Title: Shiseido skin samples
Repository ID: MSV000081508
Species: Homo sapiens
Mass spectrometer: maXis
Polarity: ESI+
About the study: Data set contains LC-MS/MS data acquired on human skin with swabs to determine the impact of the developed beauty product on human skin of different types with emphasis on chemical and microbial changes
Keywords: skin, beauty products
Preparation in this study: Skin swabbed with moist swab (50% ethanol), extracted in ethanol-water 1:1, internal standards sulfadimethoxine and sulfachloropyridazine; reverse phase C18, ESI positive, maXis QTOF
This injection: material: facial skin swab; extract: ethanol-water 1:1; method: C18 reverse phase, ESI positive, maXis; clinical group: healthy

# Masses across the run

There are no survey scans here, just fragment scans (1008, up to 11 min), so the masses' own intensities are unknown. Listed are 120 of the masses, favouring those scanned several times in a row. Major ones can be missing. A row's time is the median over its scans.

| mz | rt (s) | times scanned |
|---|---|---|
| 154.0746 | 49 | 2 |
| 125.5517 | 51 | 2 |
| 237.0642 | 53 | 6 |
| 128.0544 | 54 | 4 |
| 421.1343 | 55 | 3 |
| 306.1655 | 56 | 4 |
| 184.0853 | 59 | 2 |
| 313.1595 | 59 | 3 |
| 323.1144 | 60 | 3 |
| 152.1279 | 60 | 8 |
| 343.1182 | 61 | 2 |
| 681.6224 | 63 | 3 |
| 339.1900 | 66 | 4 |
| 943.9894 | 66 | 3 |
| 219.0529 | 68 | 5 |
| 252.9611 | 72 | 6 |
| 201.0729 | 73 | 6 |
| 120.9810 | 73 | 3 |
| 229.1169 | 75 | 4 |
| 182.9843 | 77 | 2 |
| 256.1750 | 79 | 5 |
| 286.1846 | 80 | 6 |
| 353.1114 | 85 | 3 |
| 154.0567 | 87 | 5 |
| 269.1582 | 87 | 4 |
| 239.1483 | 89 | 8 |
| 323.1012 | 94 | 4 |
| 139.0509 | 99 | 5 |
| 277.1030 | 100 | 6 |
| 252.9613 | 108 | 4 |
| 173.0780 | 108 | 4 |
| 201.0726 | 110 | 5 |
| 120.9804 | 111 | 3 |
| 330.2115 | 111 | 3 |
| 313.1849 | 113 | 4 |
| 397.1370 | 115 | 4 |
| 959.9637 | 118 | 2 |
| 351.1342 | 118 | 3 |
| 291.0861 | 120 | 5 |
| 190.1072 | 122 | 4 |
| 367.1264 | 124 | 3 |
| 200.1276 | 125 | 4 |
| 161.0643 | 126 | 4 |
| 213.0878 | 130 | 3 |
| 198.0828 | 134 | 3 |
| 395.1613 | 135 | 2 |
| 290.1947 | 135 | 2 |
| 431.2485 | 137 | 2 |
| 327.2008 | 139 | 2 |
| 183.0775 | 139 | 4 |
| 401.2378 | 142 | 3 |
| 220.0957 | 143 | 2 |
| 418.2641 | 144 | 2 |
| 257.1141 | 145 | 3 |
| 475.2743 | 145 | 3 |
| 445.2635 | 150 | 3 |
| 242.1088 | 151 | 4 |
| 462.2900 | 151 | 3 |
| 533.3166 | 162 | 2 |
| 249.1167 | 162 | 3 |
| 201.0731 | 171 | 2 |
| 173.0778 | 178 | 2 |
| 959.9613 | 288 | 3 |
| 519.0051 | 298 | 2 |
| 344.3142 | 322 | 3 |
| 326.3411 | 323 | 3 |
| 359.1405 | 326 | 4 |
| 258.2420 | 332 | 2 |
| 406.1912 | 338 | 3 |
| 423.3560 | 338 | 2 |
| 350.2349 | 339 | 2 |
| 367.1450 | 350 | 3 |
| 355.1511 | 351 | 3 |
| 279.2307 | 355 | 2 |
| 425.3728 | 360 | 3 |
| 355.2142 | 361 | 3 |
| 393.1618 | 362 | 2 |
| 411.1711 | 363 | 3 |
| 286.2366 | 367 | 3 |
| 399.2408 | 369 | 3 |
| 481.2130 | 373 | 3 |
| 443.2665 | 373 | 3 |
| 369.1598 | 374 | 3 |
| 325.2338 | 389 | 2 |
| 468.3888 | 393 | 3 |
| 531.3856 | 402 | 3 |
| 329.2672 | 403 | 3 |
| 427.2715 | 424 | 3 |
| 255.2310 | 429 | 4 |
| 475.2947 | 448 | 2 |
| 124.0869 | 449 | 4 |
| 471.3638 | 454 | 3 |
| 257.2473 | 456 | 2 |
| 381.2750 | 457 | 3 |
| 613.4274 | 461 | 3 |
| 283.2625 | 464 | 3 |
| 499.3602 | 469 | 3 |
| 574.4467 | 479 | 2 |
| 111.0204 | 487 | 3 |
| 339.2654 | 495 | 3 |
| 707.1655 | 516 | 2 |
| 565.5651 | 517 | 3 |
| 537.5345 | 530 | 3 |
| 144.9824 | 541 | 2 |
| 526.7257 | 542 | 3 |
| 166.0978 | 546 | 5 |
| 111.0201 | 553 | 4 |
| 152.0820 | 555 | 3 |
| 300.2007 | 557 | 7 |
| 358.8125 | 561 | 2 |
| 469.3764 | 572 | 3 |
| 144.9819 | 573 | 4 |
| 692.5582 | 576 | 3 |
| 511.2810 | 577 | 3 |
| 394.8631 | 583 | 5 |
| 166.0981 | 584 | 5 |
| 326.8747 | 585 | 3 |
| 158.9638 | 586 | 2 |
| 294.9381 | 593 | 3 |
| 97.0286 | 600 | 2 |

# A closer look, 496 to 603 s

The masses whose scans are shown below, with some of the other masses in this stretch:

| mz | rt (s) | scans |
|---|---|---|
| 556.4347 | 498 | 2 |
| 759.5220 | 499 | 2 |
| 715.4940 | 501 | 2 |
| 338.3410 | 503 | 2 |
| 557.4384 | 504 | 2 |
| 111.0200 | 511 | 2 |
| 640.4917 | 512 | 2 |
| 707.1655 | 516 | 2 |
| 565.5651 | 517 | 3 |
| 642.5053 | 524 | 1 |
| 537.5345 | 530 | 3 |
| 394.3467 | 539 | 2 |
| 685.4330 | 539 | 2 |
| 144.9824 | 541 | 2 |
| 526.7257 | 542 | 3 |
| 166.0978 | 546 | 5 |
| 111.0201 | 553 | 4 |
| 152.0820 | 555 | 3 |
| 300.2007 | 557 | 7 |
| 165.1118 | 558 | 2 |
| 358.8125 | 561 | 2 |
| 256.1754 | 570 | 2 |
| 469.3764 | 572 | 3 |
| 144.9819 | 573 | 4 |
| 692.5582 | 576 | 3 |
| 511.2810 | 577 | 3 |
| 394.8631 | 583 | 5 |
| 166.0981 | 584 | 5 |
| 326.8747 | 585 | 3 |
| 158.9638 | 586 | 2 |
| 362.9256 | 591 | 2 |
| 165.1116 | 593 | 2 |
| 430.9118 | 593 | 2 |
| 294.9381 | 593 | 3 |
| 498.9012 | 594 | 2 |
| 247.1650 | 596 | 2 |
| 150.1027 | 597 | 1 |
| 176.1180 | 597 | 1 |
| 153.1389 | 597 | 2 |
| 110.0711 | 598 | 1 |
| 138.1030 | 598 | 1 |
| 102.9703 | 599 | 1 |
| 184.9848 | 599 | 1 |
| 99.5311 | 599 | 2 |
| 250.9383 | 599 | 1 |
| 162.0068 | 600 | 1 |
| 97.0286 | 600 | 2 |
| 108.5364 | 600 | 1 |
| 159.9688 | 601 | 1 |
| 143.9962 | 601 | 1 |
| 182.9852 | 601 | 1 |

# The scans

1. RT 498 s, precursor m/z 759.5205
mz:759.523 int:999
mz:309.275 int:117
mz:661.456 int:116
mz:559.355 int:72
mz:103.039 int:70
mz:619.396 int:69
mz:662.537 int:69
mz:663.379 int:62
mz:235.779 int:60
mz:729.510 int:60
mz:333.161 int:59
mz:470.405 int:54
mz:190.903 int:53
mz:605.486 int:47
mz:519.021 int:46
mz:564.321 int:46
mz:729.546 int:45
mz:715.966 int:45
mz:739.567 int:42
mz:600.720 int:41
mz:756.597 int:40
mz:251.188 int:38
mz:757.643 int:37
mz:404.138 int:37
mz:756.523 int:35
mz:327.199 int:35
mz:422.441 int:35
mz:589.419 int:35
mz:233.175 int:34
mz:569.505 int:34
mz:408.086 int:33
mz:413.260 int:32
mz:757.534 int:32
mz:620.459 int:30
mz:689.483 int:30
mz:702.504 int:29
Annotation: Losses from the precursor: CH2O to 729.510. Small ions: 103.039 C4H7O3+. Formula: undetermined. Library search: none.

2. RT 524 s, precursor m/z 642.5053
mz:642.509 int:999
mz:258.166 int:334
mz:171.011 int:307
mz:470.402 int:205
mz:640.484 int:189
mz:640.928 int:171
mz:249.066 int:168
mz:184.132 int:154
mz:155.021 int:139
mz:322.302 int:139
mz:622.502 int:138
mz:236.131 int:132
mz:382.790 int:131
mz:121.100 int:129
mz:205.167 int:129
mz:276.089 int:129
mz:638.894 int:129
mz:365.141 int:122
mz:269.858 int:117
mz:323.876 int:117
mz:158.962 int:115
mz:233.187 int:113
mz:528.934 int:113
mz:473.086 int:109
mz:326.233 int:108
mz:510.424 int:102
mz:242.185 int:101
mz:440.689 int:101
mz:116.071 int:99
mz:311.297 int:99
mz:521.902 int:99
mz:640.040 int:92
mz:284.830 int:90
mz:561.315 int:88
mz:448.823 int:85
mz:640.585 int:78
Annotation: Losses from the precursor: HF to 622.502. Small ions: 116.071 C5H10NO2+. Formula: undetermined. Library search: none.

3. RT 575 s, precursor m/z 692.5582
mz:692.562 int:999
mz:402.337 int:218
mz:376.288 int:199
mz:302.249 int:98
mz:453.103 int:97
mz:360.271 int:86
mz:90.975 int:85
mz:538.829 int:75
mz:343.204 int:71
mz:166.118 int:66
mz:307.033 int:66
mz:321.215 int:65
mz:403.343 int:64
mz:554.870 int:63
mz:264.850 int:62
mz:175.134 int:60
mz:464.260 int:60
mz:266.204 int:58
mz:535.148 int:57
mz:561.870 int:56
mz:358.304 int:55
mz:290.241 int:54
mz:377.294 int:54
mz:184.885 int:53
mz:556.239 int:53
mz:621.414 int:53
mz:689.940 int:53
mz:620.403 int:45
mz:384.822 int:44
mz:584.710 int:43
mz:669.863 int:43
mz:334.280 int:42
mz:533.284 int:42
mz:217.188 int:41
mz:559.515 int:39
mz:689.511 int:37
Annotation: Ranked ion formulas (unconfirmed): C38H79NO7P+ 0.28. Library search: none.

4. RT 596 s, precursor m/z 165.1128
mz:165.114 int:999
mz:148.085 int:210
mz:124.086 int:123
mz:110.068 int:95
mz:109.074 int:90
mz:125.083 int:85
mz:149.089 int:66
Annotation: Tentative composition C8H13N4+. Confidence 0.52.
Fragment ions: 165.114 C8H13N4+ (precursor); 148.085 C8H10N3+ loss of NH3; 125.083 C5H9N4+ loss of C3H4; 124.086 C6H10N3+ loss of C2H3N; 109.074 C6H9N2+ loss of C2H4N2

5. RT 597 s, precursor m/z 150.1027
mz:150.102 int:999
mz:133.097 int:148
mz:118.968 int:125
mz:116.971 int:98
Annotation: Tentative composition C8H12N3+. This scan alone may not settle the call.

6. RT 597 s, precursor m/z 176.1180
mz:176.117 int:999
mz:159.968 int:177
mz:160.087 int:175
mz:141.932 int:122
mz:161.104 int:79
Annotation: The ion is C10H14N3+. This scan alone may not settle the call.

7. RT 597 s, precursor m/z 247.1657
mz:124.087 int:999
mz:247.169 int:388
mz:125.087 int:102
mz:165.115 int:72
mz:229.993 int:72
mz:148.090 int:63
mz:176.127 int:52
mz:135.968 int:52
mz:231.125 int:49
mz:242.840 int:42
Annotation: Tentative composition C12H19N6+. This scan alone may not settle the call. Confidence 0.87.
Fragment ions: 247.169 C12H19N6+ (precursor); 165.115 C8H13N4+ loss of C4H6N2; 124.087 C6H10N3+ loss of C6H9N3

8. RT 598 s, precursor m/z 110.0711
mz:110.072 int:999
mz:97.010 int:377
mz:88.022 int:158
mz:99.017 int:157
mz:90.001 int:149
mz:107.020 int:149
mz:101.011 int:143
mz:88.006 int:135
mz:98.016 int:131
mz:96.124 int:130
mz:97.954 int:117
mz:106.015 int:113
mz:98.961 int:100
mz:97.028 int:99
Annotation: Tentative composition C5H8N3+. This scan alone may not settle the call. Some main peaks are unassigned, so the spectrum may be mixed.

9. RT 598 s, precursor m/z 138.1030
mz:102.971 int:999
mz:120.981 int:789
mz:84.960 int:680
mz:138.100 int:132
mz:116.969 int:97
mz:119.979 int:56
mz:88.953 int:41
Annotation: Ion C7H12N3+, likely [M+H]+ of C7H11N3; structure open. Some main peaks are unassigned, so the spectrum may be mixed.

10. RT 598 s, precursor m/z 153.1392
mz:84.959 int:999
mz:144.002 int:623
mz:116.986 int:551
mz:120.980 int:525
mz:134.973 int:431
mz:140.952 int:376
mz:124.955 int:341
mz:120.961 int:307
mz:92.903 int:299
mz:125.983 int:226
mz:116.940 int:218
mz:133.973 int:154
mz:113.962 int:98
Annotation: Tentative composition C9H17N2+. This scan alone may not settle the call. Some main peaks are unassigned, so the spectrum may be mixed.

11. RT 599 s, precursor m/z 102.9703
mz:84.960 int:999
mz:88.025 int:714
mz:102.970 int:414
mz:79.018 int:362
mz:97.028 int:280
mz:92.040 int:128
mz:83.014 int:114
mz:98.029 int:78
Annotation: Losses from the precursor: H2O to 84.960. Formula: undetermined. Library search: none.

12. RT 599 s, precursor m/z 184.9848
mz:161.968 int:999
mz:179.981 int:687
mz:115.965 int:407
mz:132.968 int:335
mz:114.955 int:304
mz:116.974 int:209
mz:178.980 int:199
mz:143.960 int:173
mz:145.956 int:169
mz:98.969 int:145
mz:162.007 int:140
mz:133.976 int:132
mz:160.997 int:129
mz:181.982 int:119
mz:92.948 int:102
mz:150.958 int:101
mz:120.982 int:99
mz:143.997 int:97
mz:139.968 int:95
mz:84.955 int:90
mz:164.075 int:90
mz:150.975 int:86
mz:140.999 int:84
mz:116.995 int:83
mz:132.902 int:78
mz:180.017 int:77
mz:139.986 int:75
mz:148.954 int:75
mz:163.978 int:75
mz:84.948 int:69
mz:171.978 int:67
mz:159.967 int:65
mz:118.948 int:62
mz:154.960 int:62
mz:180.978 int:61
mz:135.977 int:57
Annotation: Likely inorganic or metal-containing ion. This scan alone may not settle the call. Confidence 0.78.

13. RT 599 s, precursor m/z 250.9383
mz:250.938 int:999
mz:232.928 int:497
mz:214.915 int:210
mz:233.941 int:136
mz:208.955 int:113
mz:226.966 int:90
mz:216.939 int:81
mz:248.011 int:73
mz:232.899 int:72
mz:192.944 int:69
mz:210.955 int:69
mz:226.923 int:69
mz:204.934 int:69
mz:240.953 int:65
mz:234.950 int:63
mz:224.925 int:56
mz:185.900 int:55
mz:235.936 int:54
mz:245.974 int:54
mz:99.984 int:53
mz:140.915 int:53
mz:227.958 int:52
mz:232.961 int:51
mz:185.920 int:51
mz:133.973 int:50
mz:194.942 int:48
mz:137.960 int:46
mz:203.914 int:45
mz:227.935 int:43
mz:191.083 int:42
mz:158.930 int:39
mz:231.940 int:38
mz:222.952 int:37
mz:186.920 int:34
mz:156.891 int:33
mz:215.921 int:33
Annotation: Tentative composition C4H5NaO7PS+. This scan alone may not settle the call.

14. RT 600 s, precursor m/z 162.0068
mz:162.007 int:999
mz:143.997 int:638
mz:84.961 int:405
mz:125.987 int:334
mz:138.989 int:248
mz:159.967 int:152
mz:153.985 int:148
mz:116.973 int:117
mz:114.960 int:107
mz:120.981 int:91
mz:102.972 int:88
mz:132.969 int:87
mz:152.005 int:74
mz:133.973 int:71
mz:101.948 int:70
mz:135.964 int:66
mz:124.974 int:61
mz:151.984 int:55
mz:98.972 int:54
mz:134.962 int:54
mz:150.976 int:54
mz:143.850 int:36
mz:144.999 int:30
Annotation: Likely inorganic or metal-containing ion. Confidence 0.80.

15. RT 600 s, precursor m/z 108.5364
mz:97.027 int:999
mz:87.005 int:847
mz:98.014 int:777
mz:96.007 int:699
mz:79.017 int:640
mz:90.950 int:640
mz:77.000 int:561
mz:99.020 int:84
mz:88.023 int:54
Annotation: Likely inorganic or metal-containing ion. This scan alone may not settle the call. Confidence 0.76.

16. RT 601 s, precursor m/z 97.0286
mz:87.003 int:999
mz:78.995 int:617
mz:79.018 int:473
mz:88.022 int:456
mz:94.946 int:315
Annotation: Tentative composition C5H5O2+. This scan alone may not settle the call. Some main peaks are unassigned, so the spectrum may be mixed.

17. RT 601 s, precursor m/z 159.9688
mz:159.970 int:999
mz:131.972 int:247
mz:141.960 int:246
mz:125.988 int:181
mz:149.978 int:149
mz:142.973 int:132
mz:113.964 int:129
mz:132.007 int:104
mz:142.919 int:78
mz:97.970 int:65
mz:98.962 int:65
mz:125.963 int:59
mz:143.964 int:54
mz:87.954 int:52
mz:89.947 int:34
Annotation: Likely inorganic or metal-containing ion. This scan alone may not settle the call. Confidence 0.73.

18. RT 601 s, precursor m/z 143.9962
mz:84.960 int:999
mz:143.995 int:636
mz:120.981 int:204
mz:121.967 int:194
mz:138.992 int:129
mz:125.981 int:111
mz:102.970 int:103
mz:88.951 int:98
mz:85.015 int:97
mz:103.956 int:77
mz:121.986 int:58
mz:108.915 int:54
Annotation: Likely inorganic or metal-containing ion. Confidence 0.80.

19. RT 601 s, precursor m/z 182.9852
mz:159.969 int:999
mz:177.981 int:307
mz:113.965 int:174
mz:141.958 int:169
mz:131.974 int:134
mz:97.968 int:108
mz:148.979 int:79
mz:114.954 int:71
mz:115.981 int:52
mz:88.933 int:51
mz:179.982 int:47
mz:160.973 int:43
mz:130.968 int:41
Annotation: Likely inorganic or metal-containing ion. Confidence 0.80.

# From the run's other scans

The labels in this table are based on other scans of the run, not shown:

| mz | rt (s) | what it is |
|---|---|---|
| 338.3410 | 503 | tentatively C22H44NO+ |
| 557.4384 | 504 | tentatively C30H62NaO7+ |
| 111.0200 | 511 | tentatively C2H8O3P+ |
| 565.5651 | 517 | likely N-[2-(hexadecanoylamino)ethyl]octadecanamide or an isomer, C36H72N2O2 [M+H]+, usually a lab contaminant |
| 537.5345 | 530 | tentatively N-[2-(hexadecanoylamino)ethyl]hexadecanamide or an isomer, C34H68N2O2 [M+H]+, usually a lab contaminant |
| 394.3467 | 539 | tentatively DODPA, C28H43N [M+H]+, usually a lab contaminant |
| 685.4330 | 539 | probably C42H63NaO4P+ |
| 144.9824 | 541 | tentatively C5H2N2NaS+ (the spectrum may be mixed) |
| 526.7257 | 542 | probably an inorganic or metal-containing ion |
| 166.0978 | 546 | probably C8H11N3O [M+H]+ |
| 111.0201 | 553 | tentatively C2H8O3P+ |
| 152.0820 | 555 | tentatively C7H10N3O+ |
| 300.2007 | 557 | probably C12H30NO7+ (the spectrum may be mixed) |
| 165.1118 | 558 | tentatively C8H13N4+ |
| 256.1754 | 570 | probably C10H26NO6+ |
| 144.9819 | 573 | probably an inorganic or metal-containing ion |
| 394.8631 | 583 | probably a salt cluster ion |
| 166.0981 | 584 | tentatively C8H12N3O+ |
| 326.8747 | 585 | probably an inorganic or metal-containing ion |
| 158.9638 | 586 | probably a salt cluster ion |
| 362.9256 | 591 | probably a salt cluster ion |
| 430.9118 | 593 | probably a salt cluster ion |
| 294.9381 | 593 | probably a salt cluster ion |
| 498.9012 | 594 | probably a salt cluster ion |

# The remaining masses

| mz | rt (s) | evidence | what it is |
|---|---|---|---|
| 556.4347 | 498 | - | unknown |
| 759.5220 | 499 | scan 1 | unknown |
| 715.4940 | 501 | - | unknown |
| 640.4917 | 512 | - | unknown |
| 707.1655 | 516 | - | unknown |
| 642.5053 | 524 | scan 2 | unknown |
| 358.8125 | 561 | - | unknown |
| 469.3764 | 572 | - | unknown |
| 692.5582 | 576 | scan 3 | unknown |
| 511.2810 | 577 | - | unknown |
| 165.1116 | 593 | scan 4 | tentatively C8H13N4+ |
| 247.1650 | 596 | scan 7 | tentatively C12H19N6+ |
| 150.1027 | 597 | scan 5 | tentatively C8H12N3+ |
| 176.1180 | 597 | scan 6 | probably C10H14N3+ |
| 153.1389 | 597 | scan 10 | tentatively C9H17N2+ (the spectrum may be mixed) |
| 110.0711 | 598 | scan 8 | tentatively C5H8N3+ (the spectrum may be mixed) |
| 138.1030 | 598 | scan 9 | probably C7H11N3 [M+H]+ (the spectrum may be mixed) |
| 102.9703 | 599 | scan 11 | unknown |
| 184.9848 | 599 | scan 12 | probably an inorganic or metal-containing ion |
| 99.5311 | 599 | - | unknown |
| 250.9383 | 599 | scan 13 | tentatively C4H5NaO7PS+ |
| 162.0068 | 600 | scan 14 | probably an inorganic or metal-containing ion |
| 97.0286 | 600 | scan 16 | tentatively C5H5O2+ (the spectrum may be mixed) |
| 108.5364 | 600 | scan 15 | probably an inorganic or metal-containing ion |
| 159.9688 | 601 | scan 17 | probably an inorganic or metal-containing ion |
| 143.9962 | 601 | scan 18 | probably an inorganic or metal-containing ion |
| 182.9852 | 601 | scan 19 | probably an inorganic or metal-containing ion |